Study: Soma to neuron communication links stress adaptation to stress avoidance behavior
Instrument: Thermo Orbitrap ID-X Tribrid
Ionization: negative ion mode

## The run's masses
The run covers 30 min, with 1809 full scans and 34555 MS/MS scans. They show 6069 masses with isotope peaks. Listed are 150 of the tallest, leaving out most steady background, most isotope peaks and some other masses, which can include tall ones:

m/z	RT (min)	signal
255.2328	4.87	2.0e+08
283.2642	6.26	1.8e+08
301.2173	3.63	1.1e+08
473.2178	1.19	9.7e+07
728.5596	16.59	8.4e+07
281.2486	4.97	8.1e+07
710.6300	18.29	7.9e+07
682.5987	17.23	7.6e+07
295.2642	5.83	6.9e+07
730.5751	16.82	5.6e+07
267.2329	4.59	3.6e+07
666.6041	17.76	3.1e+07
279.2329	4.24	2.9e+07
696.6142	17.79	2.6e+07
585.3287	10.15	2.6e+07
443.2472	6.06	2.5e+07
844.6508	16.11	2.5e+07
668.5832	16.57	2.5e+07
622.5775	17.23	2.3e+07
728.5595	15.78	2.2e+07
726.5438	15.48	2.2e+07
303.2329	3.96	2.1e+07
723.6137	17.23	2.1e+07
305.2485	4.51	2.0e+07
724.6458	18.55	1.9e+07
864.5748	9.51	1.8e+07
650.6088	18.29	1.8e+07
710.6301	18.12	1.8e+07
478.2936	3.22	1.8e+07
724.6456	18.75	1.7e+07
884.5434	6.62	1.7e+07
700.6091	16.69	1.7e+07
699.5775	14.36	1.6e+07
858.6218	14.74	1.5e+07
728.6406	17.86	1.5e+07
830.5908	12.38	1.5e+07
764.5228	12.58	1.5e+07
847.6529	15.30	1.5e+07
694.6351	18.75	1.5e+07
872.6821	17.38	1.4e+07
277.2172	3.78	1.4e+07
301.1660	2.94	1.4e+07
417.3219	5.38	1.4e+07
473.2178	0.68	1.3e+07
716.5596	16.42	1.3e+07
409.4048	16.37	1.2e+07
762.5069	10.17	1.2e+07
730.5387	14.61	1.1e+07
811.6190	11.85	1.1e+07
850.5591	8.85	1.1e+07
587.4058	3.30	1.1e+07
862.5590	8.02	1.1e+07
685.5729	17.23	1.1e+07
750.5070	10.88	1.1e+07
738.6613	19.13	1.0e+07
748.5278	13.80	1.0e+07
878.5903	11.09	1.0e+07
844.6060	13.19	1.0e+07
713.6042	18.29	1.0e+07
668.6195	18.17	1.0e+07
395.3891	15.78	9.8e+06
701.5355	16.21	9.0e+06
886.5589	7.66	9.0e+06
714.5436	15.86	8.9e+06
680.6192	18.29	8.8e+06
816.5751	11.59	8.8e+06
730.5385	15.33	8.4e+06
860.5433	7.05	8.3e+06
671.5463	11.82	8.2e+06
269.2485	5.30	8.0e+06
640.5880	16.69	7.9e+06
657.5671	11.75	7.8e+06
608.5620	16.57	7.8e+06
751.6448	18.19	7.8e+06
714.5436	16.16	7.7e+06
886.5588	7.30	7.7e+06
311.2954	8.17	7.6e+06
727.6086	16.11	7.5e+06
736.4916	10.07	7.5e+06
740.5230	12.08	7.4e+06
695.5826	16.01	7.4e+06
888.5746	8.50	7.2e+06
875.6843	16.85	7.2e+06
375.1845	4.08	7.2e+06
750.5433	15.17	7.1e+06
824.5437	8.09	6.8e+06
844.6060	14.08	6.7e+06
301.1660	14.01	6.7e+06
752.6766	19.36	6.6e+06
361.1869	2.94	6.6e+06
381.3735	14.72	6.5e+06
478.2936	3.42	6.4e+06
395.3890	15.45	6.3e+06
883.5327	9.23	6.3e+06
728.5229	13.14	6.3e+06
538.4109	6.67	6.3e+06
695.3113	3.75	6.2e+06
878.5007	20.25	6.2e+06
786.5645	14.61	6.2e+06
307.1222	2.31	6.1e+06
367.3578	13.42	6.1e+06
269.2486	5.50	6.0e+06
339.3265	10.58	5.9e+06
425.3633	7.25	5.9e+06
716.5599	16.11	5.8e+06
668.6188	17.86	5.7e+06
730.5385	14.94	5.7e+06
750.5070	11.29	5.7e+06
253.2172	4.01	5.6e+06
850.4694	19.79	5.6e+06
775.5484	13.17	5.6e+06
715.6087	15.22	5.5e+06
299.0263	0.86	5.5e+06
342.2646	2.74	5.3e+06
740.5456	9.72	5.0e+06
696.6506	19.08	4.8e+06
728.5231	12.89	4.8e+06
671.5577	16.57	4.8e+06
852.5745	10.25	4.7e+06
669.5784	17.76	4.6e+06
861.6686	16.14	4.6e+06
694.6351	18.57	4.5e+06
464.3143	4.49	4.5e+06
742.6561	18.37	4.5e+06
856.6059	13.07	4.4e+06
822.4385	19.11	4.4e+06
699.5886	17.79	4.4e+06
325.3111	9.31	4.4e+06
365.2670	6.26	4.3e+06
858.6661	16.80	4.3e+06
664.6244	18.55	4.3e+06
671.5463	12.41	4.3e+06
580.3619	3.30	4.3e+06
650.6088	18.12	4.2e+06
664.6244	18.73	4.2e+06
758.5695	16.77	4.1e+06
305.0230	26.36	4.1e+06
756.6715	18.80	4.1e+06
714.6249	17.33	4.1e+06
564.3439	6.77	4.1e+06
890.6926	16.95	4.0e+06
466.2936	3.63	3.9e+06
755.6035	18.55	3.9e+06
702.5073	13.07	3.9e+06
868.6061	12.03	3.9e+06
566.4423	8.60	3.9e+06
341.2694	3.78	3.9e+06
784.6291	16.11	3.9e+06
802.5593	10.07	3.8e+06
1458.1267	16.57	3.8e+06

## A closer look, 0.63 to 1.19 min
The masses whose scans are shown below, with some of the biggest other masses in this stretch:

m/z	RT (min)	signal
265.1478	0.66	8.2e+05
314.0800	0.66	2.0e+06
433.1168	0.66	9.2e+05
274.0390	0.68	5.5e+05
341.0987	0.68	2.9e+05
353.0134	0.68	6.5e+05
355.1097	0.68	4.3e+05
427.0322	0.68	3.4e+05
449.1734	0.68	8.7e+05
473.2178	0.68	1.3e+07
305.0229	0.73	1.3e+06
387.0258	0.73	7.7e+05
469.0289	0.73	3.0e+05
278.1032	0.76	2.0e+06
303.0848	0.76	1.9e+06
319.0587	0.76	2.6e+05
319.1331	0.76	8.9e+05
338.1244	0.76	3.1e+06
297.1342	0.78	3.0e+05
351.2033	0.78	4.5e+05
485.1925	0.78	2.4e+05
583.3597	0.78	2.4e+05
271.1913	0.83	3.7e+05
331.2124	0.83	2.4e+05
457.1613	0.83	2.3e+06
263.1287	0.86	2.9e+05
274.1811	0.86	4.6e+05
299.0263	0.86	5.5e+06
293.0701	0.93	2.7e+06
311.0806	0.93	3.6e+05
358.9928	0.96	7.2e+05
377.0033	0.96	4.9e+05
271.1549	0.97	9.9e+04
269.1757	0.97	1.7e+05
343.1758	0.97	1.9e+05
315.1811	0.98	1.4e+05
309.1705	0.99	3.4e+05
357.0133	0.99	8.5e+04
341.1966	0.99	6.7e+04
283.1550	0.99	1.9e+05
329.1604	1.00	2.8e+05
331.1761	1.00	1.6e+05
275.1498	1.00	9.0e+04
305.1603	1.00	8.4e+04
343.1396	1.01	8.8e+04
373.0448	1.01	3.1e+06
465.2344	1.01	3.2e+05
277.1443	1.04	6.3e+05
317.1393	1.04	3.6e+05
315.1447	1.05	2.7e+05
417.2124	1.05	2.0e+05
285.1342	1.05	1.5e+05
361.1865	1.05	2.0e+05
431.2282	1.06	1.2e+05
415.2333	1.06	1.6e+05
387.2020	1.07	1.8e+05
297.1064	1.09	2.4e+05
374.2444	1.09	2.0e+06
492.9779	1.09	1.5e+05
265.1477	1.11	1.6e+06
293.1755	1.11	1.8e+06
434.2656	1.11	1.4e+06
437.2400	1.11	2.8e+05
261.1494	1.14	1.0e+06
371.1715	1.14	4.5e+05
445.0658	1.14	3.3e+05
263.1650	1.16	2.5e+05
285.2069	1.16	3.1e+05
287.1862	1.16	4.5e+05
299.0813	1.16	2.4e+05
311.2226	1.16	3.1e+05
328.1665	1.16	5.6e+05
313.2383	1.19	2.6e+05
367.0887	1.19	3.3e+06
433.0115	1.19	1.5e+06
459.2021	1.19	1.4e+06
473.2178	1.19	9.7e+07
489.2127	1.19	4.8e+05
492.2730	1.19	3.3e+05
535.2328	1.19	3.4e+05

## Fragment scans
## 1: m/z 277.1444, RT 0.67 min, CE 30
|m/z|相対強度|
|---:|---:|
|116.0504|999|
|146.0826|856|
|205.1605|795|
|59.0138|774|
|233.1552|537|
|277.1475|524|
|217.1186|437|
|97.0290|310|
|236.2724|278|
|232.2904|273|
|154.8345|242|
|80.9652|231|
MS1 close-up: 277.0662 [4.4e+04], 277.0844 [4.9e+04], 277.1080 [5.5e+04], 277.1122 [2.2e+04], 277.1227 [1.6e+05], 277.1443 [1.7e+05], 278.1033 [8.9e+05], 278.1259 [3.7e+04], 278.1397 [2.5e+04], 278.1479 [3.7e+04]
Neutral losses: CO2 to 233.1552. The spectrum may be mixed.

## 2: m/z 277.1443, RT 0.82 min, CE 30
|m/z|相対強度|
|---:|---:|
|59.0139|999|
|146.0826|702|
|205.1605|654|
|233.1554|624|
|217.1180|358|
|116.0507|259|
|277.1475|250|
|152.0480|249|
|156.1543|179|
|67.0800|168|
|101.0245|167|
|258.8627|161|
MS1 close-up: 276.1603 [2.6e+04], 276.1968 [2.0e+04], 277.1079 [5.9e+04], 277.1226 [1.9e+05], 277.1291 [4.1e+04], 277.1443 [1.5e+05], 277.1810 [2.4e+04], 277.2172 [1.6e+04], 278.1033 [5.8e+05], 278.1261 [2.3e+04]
The ion is C16H21O4-.
Ranked candidates for C15H20O2 [M+HCOO]-:
  C=C1C(=O)OC2CC3(C)CCCC(=C)C3CC12 7%
  Frullanolide, C=C1C(=O)OC2C3=C(C)CCCC3(C)CCC12 4%
  not listed 89%
Fragment ions:
  59.0139 C2H3O2-
  101.0245 C4H5O3-
  152.0480 C8H8O3-•
  205.1605 C14H21O- (C2O3 lost)
  233.1554 C15H21O2- (CO2 lost)
  277.1475 C16H21O4- (precursor)

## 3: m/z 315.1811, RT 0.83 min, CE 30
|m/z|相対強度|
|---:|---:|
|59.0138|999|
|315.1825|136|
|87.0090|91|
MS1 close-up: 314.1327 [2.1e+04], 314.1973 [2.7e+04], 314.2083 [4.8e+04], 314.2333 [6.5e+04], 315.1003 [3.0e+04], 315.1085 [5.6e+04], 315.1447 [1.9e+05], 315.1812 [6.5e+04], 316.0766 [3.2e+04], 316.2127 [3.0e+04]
The ion is C16H27O6-.
Fragment ions:
  59.0138 C2H3O2-
  87.0090 C3H3O3-
  315.1825 C16H27O6- (precursor)

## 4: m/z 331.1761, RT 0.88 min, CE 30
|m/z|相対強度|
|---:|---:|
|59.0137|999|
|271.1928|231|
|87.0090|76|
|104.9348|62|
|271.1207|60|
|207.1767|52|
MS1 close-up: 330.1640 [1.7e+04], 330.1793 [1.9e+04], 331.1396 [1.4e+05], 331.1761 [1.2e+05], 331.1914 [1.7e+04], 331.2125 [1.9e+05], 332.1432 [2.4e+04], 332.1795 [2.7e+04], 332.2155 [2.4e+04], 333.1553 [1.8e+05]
The ion is C16H27O7-.
Fragment ions:
  59.0137 C2H3O2-
  87.0090 C3H3O3-

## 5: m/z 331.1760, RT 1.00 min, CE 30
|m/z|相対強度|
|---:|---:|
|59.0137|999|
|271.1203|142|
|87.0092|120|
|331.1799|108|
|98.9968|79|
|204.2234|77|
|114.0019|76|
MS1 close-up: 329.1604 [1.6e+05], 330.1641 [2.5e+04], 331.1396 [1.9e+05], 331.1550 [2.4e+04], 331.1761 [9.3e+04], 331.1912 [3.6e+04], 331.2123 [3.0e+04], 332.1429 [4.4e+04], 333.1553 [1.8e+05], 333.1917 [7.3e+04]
The ion is C16H27O7-.
Fragment ions:
  59.0137 C2H3O2-
  87.0092 C3H3O3-
  331.1799 C16H27O7- (precursor)

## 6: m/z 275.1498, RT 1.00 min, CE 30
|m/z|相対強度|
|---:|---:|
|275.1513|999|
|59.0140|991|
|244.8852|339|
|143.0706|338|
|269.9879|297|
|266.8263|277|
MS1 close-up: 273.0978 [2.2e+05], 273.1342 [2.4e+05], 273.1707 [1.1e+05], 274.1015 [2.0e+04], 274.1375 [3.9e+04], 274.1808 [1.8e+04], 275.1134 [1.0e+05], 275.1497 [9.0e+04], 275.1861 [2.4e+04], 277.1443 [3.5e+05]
The ion is C13H23O6-.
Fragment ions:
  59.0140 C2H3O2-
  143.0706 C7H11O3-
  275.1513 C13H23O6- (precursor)

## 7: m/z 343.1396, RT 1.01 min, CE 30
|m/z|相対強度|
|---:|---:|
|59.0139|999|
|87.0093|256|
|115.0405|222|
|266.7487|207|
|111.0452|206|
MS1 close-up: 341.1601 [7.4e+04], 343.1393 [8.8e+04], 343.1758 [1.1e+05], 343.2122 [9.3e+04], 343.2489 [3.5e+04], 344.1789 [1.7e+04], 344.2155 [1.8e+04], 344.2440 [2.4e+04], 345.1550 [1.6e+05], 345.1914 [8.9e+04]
The ion is C16H23O8-.
Fragment ions:
  59.0139 C2H3O2-
  87.0093 C3H3O3-
  111.0452 C6H7O2-
  115.0405 C5H7O3-

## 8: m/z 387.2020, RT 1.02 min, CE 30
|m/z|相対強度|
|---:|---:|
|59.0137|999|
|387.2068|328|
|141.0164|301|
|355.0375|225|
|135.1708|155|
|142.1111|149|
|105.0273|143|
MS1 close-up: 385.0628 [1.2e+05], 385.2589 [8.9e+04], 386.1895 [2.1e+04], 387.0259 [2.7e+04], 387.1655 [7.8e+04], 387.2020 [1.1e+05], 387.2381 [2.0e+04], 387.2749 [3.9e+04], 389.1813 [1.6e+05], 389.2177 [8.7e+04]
The ion is C19H31O8-. A better scan would help confirm this. The spectrum may be mixed.
Fragment ions:
  59.0137 C2H3O2-
  387.2068 C19H31O8- (precursor)

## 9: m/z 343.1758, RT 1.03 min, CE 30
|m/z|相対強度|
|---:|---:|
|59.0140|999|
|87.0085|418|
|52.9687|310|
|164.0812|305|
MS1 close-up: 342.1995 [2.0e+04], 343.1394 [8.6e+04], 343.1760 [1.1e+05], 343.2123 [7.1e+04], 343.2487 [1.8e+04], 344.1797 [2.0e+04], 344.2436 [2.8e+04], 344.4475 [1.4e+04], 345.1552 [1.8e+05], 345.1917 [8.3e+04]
The ion is C17H27O7-.
Fragment ions:
  59.0140 C2H3O2-
  87.0085 C3H3O3-

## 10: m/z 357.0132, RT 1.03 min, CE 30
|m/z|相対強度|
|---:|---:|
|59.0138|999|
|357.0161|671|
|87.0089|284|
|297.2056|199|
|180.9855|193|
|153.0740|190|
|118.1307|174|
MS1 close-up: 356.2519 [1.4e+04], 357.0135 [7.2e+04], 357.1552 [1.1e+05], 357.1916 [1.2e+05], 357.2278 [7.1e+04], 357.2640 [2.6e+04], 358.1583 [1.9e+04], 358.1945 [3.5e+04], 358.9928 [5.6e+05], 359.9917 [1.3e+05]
Formula candidates: C10H13O12S-, score 0.61; C19H8ClF2O3-, score 0.20; C14H14ClN2O3S2-, score 0.18. The first would be C10H14O12S as [M-H]-. Under C10H13O12S-: fragments: 87.0089 C3H3O3-, 59.0138 C2H3O2-. The spectrum may be mixed.

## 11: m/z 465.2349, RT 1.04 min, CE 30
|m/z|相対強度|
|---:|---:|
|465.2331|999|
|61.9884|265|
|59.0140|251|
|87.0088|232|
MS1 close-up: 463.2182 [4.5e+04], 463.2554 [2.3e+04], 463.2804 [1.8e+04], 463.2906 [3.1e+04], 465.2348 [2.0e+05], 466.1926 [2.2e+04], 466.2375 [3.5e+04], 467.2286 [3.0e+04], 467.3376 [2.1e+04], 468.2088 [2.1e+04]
Tentative composition C21H37O11-. This ion alone may not settle the call.
Fragment ions:
  59.0140 C2H3O2-
  87.0088 C3H3O3-
  465.2331 C21H37O11- (precursor)

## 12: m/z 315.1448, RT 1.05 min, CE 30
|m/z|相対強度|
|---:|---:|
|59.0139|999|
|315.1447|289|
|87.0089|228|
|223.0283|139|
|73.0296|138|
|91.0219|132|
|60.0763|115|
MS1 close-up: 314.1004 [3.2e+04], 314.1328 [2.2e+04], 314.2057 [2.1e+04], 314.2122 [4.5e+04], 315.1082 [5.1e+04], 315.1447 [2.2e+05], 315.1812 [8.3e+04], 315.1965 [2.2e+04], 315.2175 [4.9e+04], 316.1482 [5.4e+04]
The ion is C15H23O7-. A better scan would help confirm this. The spectrum may be mixed.
Fragment ions:
  59.0139 C2H3O2-
  73.0296 C3H5O2-
  87.0089 C3H3O3-
  315.1447 C15H23O7- (precursor)

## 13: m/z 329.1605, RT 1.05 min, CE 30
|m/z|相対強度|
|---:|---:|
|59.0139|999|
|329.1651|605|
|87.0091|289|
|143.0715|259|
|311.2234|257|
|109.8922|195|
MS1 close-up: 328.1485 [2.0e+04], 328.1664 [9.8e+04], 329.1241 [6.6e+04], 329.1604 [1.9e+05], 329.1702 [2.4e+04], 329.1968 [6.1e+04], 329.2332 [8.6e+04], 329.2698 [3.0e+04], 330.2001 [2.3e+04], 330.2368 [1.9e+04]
Formula candidates: C16H25O7-, score 0.56. Under C16H25O7-: assigned ions: 143.0715 C7H11O3-, 87.0091 C3H3O3-, 59.0139 C2H3O2-. The spectrum may be mixed.

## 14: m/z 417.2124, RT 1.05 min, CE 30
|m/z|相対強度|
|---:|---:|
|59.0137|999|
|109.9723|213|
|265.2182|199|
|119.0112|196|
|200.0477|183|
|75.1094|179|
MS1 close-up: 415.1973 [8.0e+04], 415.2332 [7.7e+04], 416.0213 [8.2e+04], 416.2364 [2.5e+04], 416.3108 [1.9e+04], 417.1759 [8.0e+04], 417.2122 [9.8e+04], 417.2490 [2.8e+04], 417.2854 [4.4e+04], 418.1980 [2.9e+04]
The ion is C20H33O9-. A better scan would help confirm this. The spectrum may be mixed.
Fragment ions:
  59.0137 C2H3O2-
  200.0477 C12H8O3-•
  265.2182 C17H29O2-

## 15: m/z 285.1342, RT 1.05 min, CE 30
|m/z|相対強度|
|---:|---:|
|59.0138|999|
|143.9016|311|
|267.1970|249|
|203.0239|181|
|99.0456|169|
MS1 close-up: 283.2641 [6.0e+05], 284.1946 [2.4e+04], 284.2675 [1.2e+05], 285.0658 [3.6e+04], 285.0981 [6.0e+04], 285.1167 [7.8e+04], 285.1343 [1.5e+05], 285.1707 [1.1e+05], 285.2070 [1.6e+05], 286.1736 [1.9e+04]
Tentative composition C14H21O6-. The spectrum may be mixed.
Fragment ions:
  59.0138 C2H3O2-
  99.0456 C5H7O2-

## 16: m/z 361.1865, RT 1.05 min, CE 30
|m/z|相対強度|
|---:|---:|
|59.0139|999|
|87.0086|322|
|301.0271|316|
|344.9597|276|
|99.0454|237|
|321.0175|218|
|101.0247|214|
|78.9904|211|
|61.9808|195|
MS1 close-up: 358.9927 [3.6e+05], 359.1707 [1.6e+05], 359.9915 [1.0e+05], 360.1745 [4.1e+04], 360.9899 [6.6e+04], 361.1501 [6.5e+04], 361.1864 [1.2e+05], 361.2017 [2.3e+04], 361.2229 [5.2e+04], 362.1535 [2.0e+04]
Tentative composition C17H29O8-. The spectrum may be mixed.
Fragment ions:
  59.0139 C2H3O2-
  87.0086 C3H3O3-
  99.0454 C5H7O2-
  101.0247 C4H5O3-

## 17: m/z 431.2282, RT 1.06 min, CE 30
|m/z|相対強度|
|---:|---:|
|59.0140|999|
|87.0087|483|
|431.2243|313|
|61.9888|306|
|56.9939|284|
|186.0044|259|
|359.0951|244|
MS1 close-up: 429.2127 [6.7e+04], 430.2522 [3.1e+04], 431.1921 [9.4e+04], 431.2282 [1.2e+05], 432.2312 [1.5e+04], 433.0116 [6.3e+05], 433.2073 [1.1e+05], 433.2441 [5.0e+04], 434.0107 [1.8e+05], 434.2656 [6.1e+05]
The ion is C21H35O9-. A better scan would help confirm this.
Fragment ions:
  59.0140 C2H3O2-
  87.0087 C3H3O3-
  431.2243 C21H35O9- (precursor)

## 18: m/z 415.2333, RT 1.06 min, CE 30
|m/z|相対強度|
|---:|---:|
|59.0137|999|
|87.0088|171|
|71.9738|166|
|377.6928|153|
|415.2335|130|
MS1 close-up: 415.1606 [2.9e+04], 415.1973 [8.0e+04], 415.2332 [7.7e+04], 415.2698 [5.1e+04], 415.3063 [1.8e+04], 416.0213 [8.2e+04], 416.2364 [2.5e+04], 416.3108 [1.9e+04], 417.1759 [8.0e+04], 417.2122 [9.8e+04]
The ion is C21H35O8-.
Fragment ions:
  59.0137 C2H3O2-
  87.0088 C3H3O3-
  415.2335 C21H35O8- (precursor)

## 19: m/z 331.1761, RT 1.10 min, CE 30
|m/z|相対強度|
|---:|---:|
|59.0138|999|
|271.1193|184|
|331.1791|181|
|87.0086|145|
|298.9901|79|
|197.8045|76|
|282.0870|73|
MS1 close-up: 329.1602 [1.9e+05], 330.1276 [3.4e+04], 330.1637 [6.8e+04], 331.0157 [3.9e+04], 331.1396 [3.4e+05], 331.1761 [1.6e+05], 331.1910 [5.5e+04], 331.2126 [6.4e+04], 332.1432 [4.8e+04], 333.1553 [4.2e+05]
The ion is C16H27O7-.
Fragment ions:
  59.0138 C2H3O2-
  87.0086 C3H3O3-
  271.1193 C13H19O6- (C3H8O lost)
  331.1791 C16H27O7- (precursor)

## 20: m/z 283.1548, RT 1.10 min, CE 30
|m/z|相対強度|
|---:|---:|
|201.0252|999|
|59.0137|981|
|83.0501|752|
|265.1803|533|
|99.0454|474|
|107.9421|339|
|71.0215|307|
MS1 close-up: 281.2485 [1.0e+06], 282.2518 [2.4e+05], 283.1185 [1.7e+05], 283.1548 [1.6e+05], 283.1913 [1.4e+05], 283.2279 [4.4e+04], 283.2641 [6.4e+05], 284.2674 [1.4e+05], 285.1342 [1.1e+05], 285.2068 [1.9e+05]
Tentative composition C15H23O5-. The spectrum may be mixed.
Fragment ions:
  59.0137 C2H3O2-
  83.0501 C5H7O-
  99.0454 C5H7O2-

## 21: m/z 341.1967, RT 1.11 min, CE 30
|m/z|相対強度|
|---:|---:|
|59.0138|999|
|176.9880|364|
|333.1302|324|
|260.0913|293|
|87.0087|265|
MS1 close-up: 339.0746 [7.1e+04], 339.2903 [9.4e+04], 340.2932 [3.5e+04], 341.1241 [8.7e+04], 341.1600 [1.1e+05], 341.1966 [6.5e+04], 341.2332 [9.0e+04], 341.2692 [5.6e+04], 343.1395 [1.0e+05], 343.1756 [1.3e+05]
Tentative composition C18H29O6-. The spectrum may be mixed.
Fragment ions:
  59.0138 C2H3O2-
  87.0087 C3H3O3-

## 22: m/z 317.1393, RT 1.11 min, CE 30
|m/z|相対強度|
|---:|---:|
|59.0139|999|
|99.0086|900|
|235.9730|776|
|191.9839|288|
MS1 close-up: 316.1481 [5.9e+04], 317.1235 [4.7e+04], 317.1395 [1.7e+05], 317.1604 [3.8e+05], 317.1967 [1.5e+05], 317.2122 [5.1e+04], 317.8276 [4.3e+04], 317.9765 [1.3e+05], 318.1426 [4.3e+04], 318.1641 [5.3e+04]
Tentative composition C18H21O5-. A better scan would help confirm this. The spectrum may be mixed.
Fragment ions:
  59.0139 C2H3O2-
  99.0086 C4H3O3-

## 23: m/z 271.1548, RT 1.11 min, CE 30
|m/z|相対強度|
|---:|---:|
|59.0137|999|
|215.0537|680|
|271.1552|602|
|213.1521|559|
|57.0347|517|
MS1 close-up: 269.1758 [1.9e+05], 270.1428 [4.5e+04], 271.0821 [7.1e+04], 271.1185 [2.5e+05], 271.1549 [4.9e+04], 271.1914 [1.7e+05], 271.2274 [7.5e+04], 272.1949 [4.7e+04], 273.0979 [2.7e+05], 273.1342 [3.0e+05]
Tentative composition C14H23O5-. The spectrum may be mixed.
Fragment ions:
  57.0347 C3H5O-
  59.0137 C2H3O2-
  271.1552 C14H23O5- (precursor)

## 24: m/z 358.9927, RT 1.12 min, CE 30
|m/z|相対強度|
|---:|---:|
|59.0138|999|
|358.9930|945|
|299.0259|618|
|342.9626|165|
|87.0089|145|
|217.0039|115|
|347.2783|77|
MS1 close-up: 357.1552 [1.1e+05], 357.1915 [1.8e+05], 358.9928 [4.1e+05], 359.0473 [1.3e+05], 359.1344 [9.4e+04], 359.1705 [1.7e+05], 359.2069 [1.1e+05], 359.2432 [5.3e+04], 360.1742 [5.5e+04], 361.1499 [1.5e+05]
Formula candidates: C9H11O13S-, score 0.88; C13H12ClN2O4S2-, score 0.11. The first would be C9H12O13S as [M-H]-. Under C9H11O13S-: assigned ions: 299.0259 C8H11O12-, 87.0089 C3H3O3-, 59.0138 C2H3O2-. The spectrum may be mixed.

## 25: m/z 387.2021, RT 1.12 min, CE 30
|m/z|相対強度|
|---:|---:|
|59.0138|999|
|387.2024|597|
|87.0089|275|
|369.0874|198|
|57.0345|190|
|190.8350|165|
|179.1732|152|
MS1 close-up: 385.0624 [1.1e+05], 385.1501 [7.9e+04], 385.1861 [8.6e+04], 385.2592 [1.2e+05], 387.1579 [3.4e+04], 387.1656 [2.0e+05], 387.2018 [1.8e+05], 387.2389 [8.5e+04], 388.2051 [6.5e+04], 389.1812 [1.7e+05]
The ion is C19H31O8-.
Fragment ions:
  57.0345 C3H5O-
  59.0138 C2H3O2-
  87.0089 C3H3O3-
  387.2024 C19H31O8- (precursor)

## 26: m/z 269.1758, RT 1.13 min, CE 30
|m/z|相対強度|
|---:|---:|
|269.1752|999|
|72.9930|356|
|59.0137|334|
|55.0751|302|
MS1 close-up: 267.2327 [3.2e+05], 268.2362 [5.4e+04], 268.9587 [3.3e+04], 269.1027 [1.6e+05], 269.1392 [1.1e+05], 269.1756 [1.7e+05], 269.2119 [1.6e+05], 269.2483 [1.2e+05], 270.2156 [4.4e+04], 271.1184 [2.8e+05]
Tentative composition C15H25O4-. The spectrum may be mixed.
Fragment ions:
  59.0137 C2H3O2-
  72.9930 C2HO3-
  269.1752 C15H25O4- (precursor)

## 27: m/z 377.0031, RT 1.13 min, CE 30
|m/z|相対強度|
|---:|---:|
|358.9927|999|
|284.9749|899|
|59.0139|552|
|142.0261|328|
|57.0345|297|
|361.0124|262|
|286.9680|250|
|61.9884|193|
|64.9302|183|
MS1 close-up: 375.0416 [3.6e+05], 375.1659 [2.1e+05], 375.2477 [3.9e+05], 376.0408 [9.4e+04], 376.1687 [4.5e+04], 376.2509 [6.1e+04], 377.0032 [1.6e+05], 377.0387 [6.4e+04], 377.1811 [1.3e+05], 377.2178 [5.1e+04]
Neutral losses: H2O to 358.9927. The spectrum may be mixed.

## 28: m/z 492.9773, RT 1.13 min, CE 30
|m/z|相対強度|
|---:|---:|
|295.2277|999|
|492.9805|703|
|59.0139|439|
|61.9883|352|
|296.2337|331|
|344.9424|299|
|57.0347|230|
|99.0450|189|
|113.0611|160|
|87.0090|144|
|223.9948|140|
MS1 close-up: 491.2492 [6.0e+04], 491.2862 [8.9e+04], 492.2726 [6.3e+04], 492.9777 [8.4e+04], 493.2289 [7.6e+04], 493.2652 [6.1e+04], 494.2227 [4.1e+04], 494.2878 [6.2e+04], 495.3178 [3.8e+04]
Unknown. The spectrum may be mixed.

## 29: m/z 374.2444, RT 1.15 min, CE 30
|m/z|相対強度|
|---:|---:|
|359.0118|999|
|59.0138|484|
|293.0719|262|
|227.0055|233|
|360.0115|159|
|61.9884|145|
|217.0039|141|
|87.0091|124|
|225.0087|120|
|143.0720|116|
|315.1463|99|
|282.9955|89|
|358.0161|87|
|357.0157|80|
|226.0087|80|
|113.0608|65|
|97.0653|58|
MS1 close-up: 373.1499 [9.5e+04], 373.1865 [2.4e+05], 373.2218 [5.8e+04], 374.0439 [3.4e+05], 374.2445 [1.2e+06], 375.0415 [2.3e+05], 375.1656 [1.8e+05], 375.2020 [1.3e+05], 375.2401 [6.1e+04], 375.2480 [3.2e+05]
Tentative composition C21H32N3O3-. This ion alone may not settle the call. Some main peaks are unassigned, so the spectrum may be mixed.

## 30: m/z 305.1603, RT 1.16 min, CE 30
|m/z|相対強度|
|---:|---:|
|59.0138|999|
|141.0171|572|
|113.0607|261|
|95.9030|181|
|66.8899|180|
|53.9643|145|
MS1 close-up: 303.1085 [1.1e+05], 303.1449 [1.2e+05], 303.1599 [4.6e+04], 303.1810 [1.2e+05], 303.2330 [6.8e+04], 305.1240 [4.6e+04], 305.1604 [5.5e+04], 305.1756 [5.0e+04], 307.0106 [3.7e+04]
Tentative composition C14H25O7-. A better scan would help confirm this. The spectrum may be mixed.
Fragment ions:
  59.0138 C2H3O2-
  113.0607 C6H9O2-

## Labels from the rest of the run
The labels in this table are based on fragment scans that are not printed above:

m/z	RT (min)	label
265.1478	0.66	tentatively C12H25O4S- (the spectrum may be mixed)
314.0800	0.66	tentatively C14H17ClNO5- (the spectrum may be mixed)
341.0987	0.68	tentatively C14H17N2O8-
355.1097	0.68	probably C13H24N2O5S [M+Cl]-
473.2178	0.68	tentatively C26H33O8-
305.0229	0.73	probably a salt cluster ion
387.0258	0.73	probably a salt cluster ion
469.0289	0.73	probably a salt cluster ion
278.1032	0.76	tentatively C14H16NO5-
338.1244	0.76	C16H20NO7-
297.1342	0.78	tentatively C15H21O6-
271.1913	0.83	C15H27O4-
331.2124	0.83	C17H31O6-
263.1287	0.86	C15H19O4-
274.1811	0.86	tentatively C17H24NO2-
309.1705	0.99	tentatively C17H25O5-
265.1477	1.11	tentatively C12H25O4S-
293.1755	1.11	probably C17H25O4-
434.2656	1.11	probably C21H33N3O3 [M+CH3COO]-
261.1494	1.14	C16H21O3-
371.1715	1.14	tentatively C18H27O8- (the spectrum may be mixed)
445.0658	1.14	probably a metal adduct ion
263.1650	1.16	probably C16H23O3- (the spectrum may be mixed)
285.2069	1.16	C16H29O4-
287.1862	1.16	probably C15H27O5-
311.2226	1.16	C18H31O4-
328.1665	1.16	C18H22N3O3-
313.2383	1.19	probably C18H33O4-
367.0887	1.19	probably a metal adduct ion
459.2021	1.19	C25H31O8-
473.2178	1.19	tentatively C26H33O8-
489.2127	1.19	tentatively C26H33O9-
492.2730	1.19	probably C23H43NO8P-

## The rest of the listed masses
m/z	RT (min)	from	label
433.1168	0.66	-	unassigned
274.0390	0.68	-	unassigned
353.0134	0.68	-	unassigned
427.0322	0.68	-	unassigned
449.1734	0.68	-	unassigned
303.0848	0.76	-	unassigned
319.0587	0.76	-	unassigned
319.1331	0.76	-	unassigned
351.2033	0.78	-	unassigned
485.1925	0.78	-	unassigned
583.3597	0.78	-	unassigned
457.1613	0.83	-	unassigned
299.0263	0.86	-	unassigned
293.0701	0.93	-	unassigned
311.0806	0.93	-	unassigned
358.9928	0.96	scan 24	unassigned
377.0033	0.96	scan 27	unassigned
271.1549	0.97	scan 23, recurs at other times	tentatively C14H23O5- (the spectrum may be mixed) (perhaps background, or a peak's tail)
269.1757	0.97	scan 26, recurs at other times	tentatively C15H25O4- (the spectrum may be mixed) (perhaps background, or a peak's tail)
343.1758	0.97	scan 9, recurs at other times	C17H27O7- (perhaps background, or a peak's tail)
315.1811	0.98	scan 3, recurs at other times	C16H27O6- (perhaps background, or a peak's tail)
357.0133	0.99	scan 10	unassigned
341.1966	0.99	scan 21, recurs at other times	tentatively C18H29O6- (the spectrum may be mixed) (perhaps background, or a peak's tail)
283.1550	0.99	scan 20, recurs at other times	tentatively C15H23O5- (the spectrum may be mixed) (perhaps background, or a peak's tail)
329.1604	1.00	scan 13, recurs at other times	unassigned (perhaps background, or a peak's tail)
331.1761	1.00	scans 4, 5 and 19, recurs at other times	C16H27O7- (perhaps background, or a peak's tail)
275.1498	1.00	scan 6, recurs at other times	C13H23O6- (perhaps background, or a peak's tail)
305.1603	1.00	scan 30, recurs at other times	tentatively C14H25O7- (the spectrum may be mixed) (perhaps background, or a peak's tail)
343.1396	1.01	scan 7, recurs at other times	C16H23O8- (perhaps background, or a peak's tail)
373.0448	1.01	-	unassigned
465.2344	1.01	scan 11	tentatively C21H37O11-
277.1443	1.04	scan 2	C16H21O4-
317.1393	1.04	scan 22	tentatively C18H21O5- (the spectrum may be mixed)
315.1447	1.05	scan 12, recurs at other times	probably C15H23O7- (the spectrum may be mixed) (perhaps background, or a peak's tail)
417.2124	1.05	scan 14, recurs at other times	probably C20H33O9- (the spectrum may be mixed) (perhaps background, or a peak's tail)
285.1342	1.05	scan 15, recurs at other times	tentatively C14H21O6- (the spectrum may be mixed) (perhaps background, or a peak's tail)
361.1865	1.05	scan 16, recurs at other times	tentatively C17H29O8- (the spectrum may be mixed) (perhaps background, or a peak's tail)
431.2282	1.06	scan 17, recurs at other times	probably C21H35O9- (perhaps background, or a peak's tail)
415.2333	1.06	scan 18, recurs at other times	C21H35O8- (perhaps background, or a peak's tail)
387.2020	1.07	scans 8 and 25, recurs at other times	probably C19H31O8- (the spectrum may be mixed) (perhaps background, or a peak's tail)
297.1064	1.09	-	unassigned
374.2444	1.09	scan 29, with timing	probably [M-H]- of the molecule that gives 434.2656 (C21H33N3O3)
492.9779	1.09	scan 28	unassigned
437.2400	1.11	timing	probably [M+NO3]- of the molecule that gives 434.2656 (C21H33N3O3)
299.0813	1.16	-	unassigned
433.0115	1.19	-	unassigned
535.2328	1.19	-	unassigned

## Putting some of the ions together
- At 1.11 min, 3 masses probably come from one molecule, C21H33N3O3: 434.2656 [M+CH3COO]-, 374.2444 [M-H]- and 437.2400 [M+NO3]-.